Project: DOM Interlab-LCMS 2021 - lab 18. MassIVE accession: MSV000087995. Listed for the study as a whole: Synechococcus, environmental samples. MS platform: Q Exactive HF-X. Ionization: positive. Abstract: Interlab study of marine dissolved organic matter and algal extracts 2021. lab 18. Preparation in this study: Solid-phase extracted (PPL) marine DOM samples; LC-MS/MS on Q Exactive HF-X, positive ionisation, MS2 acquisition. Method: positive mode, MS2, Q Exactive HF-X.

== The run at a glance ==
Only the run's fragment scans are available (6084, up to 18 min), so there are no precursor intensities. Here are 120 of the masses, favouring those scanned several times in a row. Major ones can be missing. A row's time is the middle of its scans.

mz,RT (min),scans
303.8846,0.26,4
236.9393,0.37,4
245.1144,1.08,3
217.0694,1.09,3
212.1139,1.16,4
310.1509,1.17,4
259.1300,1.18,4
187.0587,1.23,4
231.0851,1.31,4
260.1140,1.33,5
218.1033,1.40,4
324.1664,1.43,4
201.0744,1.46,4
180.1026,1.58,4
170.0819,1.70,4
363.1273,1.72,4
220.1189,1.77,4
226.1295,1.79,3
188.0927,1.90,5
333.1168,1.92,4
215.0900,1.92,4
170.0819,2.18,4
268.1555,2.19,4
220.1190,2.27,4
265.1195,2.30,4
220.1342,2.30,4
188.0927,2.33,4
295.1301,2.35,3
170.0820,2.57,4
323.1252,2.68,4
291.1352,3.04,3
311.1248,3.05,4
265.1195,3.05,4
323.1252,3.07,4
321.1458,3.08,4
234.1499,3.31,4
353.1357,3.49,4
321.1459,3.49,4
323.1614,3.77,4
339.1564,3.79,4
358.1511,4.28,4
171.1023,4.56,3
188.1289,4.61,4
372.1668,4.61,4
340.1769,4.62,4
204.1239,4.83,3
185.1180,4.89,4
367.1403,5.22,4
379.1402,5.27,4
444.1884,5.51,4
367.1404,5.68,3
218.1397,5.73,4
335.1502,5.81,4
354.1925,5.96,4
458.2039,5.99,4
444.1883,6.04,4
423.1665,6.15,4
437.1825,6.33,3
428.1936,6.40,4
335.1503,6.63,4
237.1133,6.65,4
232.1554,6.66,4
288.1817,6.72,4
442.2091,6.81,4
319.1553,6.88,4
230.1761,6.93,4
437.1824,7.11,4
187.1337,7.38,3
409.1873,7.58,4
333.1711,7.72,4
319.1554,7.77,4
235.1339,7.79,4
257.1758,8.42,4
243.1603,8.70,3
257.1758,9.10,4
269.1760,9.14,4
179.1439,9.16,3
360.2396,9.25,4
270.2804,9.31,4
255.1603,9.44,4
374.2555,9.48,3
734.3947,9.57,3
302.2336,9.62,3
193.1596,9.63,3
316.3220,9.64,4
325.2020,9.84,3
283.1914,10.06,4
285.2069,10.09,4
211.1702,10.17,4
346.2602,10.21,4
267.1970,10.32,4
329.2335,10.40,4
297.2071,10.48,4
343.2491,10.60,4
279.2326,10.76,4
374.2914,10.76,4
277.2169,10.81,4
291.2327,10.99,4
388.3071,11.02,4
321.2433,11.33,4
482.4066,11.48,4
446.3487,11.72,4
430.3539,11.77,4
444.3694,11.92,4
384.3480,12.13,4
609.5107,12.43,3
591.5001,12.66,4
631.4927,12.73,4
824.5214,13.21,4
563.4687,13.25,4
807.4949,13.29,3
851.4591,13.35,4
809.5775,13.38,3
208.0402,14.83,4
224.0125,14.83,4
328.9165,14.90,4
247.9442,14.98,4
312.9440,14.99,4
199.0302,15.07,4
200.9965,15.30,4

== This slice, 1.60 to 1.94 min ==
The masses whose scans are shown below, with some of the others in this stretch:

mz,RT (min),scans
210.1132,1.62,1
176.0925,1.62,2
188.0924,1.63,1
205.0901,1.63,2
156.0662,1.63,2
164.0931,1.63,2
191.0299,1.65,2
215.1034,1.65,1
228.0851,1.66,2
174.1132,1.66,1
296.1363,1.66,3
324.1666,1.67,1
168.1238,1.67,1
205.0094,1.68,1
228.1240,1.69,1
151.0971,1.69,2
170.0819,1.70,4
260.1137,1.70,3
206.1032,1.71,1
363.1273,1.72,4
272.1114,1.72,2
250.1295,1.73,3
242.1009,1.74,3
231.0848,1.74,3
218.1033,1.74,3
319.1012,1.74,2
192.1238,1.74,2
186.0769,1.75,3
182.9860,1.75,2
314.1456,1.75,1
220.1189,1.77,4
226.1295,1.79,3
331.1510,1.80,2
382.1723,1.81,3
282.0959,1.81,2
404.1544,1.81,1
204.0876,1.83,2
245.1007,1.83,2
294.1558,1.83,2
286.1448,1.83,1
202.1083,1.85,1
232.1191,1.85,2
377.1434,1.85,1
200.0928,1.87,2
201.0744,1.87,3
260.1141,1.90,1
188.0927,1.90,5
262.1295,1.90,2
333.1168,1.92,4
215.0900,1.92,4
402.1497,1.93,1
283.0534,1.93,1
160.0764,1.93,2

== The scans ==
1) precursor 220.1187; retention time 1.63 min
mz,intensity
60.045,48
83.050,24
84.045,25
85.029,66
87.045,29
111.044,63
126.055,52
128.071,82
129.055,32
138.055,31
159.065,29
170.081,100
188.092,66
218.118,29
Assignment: Likely formula C9H17NO5 ([M+H]+, ion C9H18NO5+). (p = 0.96). Likely class: Organooxygen compounds.
Fragment ions:
- m/z 60.045 C2H6NO+
- m/z 83.050 C5H7O+
- m/z 84.045 C4H6NO+
- m/z 85.029 C4H5O2+
- m/z 87.045 C4H7O2+
- m/z 111.044 C6H7O2+
- m/z 126.055 C6H8NO2+
- m/z 128.071 C6H10NO2+ loss of C3H8O3
- m/z 129.055 C6H9O3+ loss of C3H9NO2
- m/z 138.055 C7H8NO2+
- m/z 159.065 C7H11O4+ loss of C2H7NO
- m/z 170.081 C8H12NO3+
- m/z 188.092 C8H14NO4+ loss of CH4O

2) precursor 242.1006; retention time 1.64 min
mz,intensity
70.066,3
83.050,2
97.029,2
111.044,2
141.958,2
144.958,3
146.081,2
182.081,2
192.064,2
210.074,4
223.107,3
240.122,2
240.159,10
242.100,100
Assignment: Elutes with scan 1, and the two masses fit one molecule, C9H17NO5, as [M+H]+ there and [M+Na]+ here. So this ion is probably C9H17NNaO5+.
Fragment ions:
- m/z 70.066 C4H8N+
- m/z 83.050 C5H7O+
- m/z 97.029 C5H5O2+
- m/z 111.044 C6H7O2+
- m/z 146.081 C6H12NO3+ loss of C3H5NaO2
- m/z 182.081 C9H12NO3+
- m/z 210.074 C8H13NNaO4+ loss of CH4O
- m/z 242.100 C9H17NNaO5+ (precursor)

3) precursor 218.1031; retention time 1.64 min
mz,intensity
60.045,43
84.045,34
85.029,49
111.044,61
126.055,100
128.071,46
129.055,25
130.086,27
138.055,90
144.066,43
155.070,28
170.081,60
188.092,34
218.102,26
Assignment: The ion is C9H16NO5+. Possibly formed in the source. (p = 1.00).
Fragment ions:
- m/z 60.045 C2H6NO+
- m/z 84.045 C4H6NO+
- m/z 85.029 C4H5O2+
- m/z 111.044 C6H7O2+
- m/z 126.055 C6H8NO2+ loss of C3H8O3
- m/z 128.071 C6H10NO2+ loss of C3H6O3
- m/z 129.055 C6H9O3+ loss of C3H7NO2
- m/z 130.086 C6H12NO2+ loss of C3H4O3
- m/z 138.055 C7H8NO2+
- m/z 144.066 C6H10NO3+ loss of C3H6O2
- m/z 155.070 C8H11O3+ loss of CH5NO2
- m/z 170.081 C8H12NO3+ loss of CH4O2
- m/z 188.092 C8H14NO4+ loss of CH2O
- m/z 218.102 C9H16NO5+ (precursor)

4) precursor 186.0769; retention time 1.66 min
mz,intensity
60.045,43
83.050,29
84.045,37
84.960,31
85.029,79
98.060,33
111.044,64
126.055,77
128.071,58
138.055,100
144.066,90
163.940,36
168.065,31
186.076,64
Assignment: The ion is C8H12NO4+. (p = 0.99).
Fragment ions:
- m/z 60.045 C2H6NO+
- m/z 83.050 C5H7O+
- m/z 84.045 C4H6NO+
- m/z 85.029 C4H5O2+
- m/z 98.060 C5H8NO+ loss of C3H4O3
- m/z 111.044 C6H7O2+ loss of C2H5NO2
- m/z 126.055 C6H8NO2+ loss of C2H4O2
- m/z 128.071 C6H10NO2+ loss of C2H2O2
- m/z 138.055 C7H8NO2+ loss of CH4O2
- m/z 144.066 C6H10NO3+ loss of C2H2O
- m/z 168.065 C8H10NO3+ loss of H2O
- m/z 186.076 C8H12NO4+ (precursor)

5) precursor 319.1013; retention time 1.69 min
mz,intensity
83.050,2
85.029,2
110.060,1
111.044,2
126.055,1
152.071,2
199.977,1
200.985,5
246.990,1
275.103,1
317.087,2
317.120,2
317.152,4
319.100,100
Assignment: The ion is C11H20NaO9+. Another ion of the same compound would help confirm this.

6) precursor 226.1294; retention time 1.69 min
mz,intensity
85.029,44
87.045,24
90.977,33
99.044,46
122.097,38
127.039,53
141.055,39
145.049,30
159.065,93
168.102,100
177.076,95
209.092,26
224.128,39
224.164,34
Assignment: Likely formula C8H16O6 ([M+NH4]+, ion C8H20NO6+). (p = 0.97). Likely class: Organooxygen compounds.
Fragment ions:
- m/z 85.029 C4H5O2+
- m/z 87.045 C4H7O2+
- m/z 99.044 C5H7O2+
- m/z 127.039 C6H7O3+
- m/z 141.055 C7H9O3+
- m/z 145.049 C6H9O4+
- m/z 159.065 C7H11O4+
- m/z 177.076 C7H13O5+

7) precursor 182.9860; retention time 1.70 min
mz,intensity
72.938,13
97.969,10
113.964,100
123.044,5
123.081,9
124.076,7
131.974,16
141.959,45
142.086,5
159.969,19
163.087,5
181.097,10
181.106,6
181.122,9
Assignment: Reads as inorganic or metal-containing ion. (p = 0.80)

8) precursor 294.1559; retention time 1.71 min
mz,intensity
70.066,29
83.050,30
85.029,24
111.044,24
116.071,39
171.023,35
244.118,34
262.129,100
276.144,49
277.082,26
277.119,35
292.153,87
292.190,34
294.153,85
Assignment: Tentative composition C12H24NO7+. (p = 0.85).
Candidates for C12H23NO7 [M+H]+, with the chance of each:
- COC1OC(C)C(NC(=O)C(O)CCO)C(O)C1OC 20%
- COC1OC(CO)C(O)C(O)C1CC1NCC(O)C1O 17%
- COC1OC(C)C(NC(=O)C(O)CCO)C(OC)C1O 6%
- COC1OC(CO)C(O)C(C(O)C2CC(O)CN2)C1O 3%
- none of these 54%
Fragment ions:
- m/z 70.066 C4H8N+
- m/z 83.050 C5H7O+
- m/z 85.029 C4H5O2+
- m/z 111.044 C6H7O2+
- m/z 116.071 C5H10NO2+
- m/z 244.118 C11H18NO5+
- m/z 262.129 C11H20NO6+ loss of CH4O
- m/z 276.144 C12H22NO6+ loss of H2O
- m/z 294.153 C12H24NO7+ (precursor)

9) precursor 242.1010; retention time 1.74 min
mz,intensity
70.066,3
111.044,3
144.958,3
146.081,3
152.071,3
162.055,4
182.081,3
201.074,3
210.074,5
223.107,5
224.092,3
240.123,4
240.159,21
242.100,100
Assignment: Elutes with scan 1, and the two masses fit one molecule, C9H17NO5, as [M+H]+ there and [M+Na]+ here. The ion is then C9H17NNaO5+.

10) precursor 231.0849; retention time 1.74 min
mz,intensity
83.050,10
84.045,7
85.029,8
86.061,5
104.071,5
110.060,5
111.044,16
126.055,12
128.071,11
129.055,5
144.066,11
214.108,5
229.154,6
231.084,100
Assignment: Appears at about the same time as scan 6, and together they fit one molecule, C8H16O6, as [M+NH4]+ there and [M+Na]+ here. So this ion is probably C8H16NaO6+.

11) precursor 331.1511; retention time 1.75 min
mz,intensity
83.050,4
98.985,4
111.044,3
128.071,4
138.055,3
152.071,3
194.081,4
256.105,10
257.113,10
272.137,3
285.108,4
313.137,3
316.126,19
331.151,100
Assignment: Likely formula C14H22N2O7 ([M+H]+, ion C14H23N2O7+). (p = 0.95).
Fragment ions:
- m/z 83.050 C5H7O+
- m/z 111.044 C6H7O2+
- m/z 128.071 C6H10NO2+
- m/z 138.055 C7H8NO2+
- m/z 152.071 C8H10NO2+
- m/z 194.081 C10H12NO3+
- m/z 256.105 C11H16N2O5+•
- m/z 257.113 C11H17N2O5+ loss of C3H6O2
- m/z 272.137 C12H20N2O5+•
- m/z 285.108 C12H17N2O6+ loss of C2H6O
- m/z 331.151 C14H23N2O7+ (precursor)

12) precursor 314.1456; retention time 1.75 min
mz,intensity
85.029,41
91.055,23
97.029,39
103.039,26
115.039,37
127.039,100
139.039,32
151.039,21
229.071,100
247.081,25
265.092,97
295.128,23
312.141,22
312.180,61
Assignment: The ion is C11H24NO9+. (p = 0.99). Likely class: Organooxygen compounds.
Fragment ions:
- m/z 85.029 C4H5O2+
- m/z 91.055 C7H7+
- m/z 97.029 C5H5O2+
- m/z 103.039 C4H7O3+
- m/z 115.039 C5H7O3+
- m/z 127.039 C6H7O3+
- m/z 139.039 C7H7O3+
- m/z 151.039 C8H7O3+
- m/z 229.071 C10H13O6+
- m/z 247.081 C10H15O7+
- m/z 265.092 C10H17O8+

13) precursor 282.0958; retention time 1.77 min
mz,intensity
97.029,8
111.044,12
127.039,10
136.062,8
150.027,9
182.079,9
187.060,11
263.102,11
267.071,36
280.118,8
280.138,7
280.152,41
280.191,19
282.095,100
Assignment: The ion is C11H17NNaO6+. Another ion of the same compound would help confirm this.

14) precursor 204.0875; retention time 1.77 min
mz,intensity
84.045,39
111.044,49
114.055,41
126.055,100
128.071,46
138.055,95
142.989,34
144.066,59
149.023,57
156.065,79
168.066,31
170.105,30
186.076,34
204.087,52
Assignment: The ion is C8H14NO5+. (p = 1.00).
Candidates, with the chance of each:
- N-acetylglucosamine, CC(=O)NC1C(O)OC(CO)C(O)C1O as [M+H-H2O]+ 15%
- CC1=NC2C(O1)OC(CO)C(O)C2O as [M+H]+ 6%
- CC(=O)NC1C2OCC(O2)C(O)C1O as [M+H]+ 4%
- CC(=O)NC1=CC(O)C(CO)OC1O as [M+H]+ 4%
- none of these 71%
Fragment ions:
- m/z 84.045 C4H6NO+
- m/z 111.044 C6H7O2+ loss of C2H7NO3
- m/z 114.055 C5H8NO2+ loss of C3H6O3
- m/z 126.055 C6H8NO2+ loss of C2H6O3
- m/z 128.071 C6H10NO2+ loss of C2H4O3
- m/z 138.055 C7H8NO2+
- m/z 144.066 C6H10NO3+ loss of C2H4O2
- m/z 156.065 C7H10NO3+ loss of CH4O2
- m/z 168.066 C8H10NO3+ loss of 2 H2O
- m/z 186.076 C8H12NO4+ loss of H2O
- m/z 204.087 C8H14NO5+ (precursor)

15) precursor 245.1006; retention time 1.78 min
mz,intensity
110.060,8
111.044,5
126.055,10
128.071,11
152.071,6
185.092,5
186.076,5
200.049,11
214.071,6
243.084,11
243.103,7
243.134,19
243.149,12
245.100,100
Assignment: No annotation.

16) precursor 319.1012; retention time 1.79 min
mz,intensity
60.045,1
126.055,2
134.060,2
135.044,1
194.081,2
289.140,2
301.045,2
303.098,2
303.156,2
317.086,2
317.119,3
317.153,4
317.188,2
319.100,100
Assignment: Low-mass fragments fit 60.045 C2H6NO+.

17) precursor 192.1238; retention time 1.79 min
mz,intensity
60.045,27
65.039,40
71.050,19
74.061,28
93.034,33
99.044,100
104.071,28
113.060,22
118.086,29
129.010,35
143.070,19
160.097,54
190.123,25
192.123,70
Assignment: Likely formula C8H17NO4 ([M+H]+, ion C8H18NO4+). (p = 0.83).
Fragment ions:
- m/z 60.045 C2H6NO+
- m/z 65.039 C5H5+
- m/z 71.050 C4H7O+
- m/z 74.061 C3H8NO+
- m/z 93.034 C6H5O+
- m/z 99.044 C5H7O2+
- m/z 104.071 C4H10NO2+ loss of C4H8O2
- m/z 113.060 C6H9O2+
- m/z 118.086 C5H12NO2+ loss of C3H6O2
- m/z 143.070 C7H11O3+
- m/z 160.097 C7H14NO3+ loss of CH4O
- m/z 192.123 C8H18NO4+ (precursor)

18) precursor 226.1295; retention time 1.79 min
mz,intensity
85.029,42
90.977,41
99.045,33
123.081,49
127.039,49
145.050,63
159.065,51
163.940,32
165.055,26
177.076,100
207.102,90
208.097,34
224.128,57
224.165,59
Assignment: Likely formula C8H16O6 ([M+NH4]+, ion C8H20NO6+).

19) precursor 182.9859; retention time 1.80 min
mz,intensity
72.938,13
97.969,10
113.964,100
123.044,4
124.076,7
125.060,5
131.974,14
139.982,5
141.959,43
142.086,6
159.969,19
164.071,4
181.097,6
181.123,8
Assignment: Reads as inorganic or metal-containing ion. (p = 0.80)

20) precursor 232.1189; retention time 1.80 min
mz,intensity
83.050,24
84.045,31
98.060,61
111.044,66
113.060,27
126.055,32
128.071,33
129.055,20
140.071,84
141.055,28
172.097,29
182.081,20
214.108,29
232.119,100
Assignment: The ion is C10H18NO5+. (p = 1.00).
Fragment ions:
- m/z 83.050 C5H7O+
- m/z 84.045 C4H6NO+
- m/z 98.060 C5H8NO+
- m/z 111.044 C6H7O2+
- m/z 113.060 C6H9O2+
- m/z 126.055 C6H8NO2+
- m/z 128.071 C6H10NO2+
- m/z 129.055 C6H9O3+
- m/z 140.071 C7H10NO2+ loss of C3H8O3
- m/z 141.055 C7H9O3+ loss of C3H9NO2
- m/z 172.097 C8H14NO3+ loss of C2H4O2
- m/z 182.081 C9H12NO3+
- m/z 214.108 C10H16NO4+ loss of H2O
- m/z 232.119 C10H18NO5+ (precursor)

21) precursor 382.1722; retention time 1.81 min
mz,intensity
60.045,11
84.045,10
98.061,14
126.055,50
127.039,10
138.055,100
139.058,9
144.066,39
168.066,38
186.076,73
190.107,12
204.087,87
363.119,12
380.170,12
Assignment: Likely formula C15H27NO10 ([M+H]+, ion C15H28NO10+). (p = 0.96). Likely class: Organooxygen compounds.
Fragment ions:
- m/z 60.045 C2H6NO+
- m/z 84.045 C4H6NO+
- m/z 98.061 C5H8NO+
- m/z 126.055 C6H8NO2+
- m/z 127.039 C6H7O3+
- m/z 138.055 C7H8NO2+
- m/z 144.066 C6H10NO3+
- m/z 168.066 C8H10NO3+
- m/z 186.076 C8H12NO4+
- m/z 190.107 C8H16NO4+
- m/z 204.087 C8H14NO5+

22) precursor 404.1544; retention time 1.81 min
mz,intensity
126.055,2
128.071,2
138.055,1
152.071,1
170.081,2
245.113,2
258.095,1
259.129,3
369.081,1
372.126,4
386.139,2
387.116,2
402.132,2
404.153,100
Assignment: Elutes with scan 21, and together they fit one molecule, C15H27NO10, as [M+H]+ there and [M+Na]+ here. So this ion is probably C15H27NNaO10+.
Fragment ions:
- m/z 126.055 C6H8NO2+
- m/z 128.071 C6H10NO2+
- m/z 138.055 C7H8NO2+
- m/z 152.071 C8H10NO2+
- m/z 170.081 C8H12NO3+
- m/z 258.095 C9H17NNaO6+
- m/z 372.126 C14H23NNaO9+ loss of CH4O
- m/z 404.153 C15H27NNaO10+ (precursor)

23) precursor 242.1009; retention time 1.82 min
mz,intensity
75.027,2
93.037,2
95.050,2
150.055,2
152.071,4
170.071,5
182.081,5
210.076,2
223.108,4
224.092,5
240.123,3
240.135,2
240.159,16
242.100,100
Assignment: Elutes with scan 1, and together they fit one molecule, C9H17NO5, as [M+H]+ there and [M+Na]+ here. The ion is then C9H17NNaO5+.

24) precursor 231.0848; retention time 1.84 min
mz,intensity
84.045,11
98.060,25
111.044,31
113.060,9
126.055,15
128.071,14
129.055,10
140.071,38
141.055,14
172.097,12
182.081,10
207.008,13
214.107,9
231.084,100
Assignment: Elutes with scan 6, and together they fit one molecule, C8H16O6, as [M+NH4]+ there and [M+Na]+ here. So this ion is probably C8H16NaO6+.

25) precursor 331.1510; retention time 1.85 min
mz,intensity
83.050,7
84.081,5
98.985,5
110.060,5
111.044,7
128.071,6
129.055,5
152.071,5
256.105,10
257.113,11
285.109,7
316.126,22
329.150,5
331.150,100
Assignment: Likely formula C14H22N2O7 ([M+H]+, ion C14H23N2O7+). (p = 0.93).
Fragment ions:
- m/z 83.050 C5H7O+
- m/z 84.081 C5H10N+
- m/z 110.060 C6H8NO+
- m/z 111.044 C6H7O2+
- m/z 128.071 C6H10NO2+
- m/z 129.055 C6H9O3+
- m/z 152.071 C8H10NO2+
- m/z 256.105 C11H16N2O5+•
- m/z 257.113 C11H17N2O5+ loss of C3H6O2
- m/z 285.109 C12H17N2O6+ loss of C2H6O
- m/z 316.126 C13H20N2O7+•
- m/z 331.150 C14H23N2O7+ (precursor)

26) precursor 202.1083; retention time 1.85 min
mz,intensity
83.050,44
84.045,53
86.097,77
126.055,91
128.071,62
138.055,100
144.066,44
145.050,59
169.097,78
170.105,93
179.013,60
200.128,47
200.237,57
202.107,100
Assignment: The ion is C9H16NO4+. (p = 0.99).
Fragment ions:
- m/z 83.050 C5H7O+
- m/z 84.045 C4H6NO+
- m/z 86.097 C5H12N+
- m/z 126.055 C6H8NO2+ loss of C3H8O2
- m/z 128.071 C6H10NO2+ loss of C3H6O2
- m/z 138.055 C7H8NO2+
- m/z 144.066 C6H10NO3+ loss of C3H6O
- m/z 145.050 C6H9O4+ loss of C3H7N
- m/z 202.107 C9H16NO4+ (precursor)

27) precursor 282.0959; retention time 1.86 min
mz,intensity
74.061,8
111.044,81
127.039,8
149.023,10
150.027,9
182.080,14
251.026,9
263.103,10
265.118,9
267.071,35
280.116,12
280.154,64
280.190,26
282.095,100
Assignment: Tentative composition C11H17NNaO6+. Another ion of the same compound would help confirm this. (p = 0.62).
Fragment ions:
- m/z 74.061 C3H8NO+
- m/z 111.044 C6H7O2+
- m/z 127.039 C6H7O3+
- m/z 149.023 C8H5O3+
- m/z 182.080 C7H13NNaO3+
- m/z 267.071 C10H14NNaO6+•
- m/z 282.095 C11H17NNaO6+ (precursor)

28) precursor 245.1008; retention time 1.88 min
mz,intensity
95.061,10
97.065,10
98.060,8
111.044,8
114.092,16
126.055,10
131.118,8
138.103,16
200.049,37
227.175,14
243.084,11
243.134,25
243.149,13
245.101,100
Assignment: Low-mass fragments fit 138.103 C7H12N3+, 98.060 C5H8NO+, 97.065 C6H9O+, 95.061 C5H7N2+.

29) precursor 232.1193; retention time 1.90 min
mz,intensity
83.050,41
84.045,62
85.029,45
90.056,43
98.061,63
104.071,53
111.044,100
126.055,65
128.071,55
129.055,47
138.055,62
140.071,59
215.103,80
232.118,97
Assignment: Tentative composition C10H18NO5+. (p = 0.82).
Fragment ions:
- m/z 83.050 C5H7O+
- m/z 84.045 C4H6NO+
- m/z 85.029 C4H5O2+
- m/z 90.056 C3H8NO2+
- m/z 98.061 C5H8NO+
- m/z 104.071 C4H10NO2+
- m/z 111.044 C6H7O2+
- m/z 126.055 C6H8NO2+
- m/z 128.071 C6H10NO2+
- m/z 129.055 C6H9O3+
- m/z 138.055 C7H8NO2+
- m/z 140.071 C7H10NO2+ loss of C3H8O3
- m/z 232.118 C10H18NO5+ (precursor)

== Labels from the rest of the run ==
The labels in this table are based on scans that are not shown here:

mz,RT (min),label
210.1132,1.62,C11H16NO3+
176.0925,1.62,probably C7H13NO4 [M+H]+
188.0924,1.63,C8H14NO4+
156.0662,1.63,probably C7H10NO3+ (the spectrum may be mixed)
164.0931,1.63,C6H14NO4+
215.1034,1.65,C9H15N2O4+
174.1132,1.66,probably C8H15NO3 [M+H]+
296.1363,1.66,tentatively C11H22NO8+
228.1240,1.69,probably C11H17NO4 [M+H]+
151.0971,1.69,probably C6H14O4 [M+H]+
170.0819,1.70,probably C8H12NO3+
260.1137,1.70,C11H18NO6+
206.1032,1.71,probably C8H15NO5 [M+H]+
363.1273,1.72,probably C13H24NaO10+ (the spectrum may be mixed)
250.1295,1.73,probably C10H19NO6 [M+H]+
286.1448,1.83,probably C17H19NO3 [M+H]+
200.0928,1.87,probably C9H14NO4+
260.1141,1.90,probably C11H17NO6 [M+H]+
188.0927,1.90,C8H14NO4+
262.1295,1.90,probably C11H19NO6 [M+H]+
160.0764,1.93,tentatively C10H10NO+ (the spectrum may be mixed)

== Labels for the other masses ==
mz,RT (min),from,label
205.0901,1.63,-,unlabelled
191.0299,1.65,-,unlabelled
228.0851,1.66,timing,probably [M+Na]+ of the molecule that gives 206.1032 (C8H15NO5)
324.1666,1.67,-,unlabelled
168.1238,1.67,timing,probably [M+NH4]+ of the molecule that gives 151.0971 (C6H14O4)
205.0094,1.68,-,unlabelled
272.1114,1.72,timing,probably [M+Na]+ of the molecule that gives 250.1295 (C10H19NO6)
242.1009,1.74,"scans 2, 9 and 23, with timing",probably [M+Na]+ of the molecule that gives 220.1189 (C9H17NO5)
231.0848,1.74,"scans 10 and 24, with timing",probably [M+Na]+ of the molecule that gives 226.1295 (C8H16O6)
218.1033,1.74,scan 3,C9H16NO5+
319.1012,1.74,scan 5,probably C11H20NaO9+
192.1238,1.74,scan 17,probably C8H17NO4 [M+H]+
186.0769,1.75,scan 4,C8H12NO4+
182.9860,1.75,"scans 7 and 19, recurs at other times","probably an inorganic or metal-containing ion (perhaps background, or a peak's tail)"
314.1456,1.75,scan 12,C11H24NO9+
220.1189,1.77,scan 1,probably C9H17NO5 [M+H]+
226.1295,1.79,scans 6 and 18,probably C8H16O6 [M+NH4]+
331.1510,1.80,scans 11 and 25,probably C14H22N2O7 [M+H]+
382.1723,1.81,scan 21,probably C15H27NO10 [M+H]+
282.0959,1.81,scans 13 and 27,probably C11H17NNaO6+
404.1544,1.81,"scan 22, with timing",probably [M+Na]+ of the molecule that gives 382.1723 (C15H27NO10)
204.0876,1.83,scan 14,C8H14NO5+
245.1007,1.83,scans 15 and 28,unlabelled
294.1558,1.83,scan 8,tentatively C12H24NO7+
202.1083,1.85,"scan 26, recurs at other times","C9H16NO4+ (perhaps background, or a peak's tail)"
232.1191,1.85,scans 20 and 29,C10H18NO5+
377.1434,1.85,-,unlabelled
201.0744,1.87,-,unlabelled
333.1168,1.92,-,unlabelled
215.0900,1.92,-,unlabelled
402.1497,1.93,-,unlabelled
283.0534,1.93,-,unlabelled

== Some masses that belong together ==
- At 1.69 min, 2 masses probably come from one molecule, C6H14O4: 151.0971 [M+H]+ and 168.1238 [M+NH4]+.
- At 1.71 min, 2 masses probably come from one molecule, C8H15NO5: 206.1032 [M+H]+ and 228.0851 [M+Na]+.
- At 1.73 min, 2 masses probably come from one molecule, C10H19NO6: 250.1295 [M+H]+ and 272.1114 [M+Na]+.
- At 1.77 min, 2 masses probably come from one molecule, C9H17NO5: 220.1189 [M+H]+ and 242.1009 [M+Na]+.
- At 1.79 min, 2 masses probably come from one molecule, C8H16O6: 226.1295 [M+NH4]+ and 231.0848 [M+Na]+.
- At 1.81 min, 2 masses probably come from one molecule, C15H27NO10: 382.1723 [M+H]+ and 404.1544 [M+Na]+.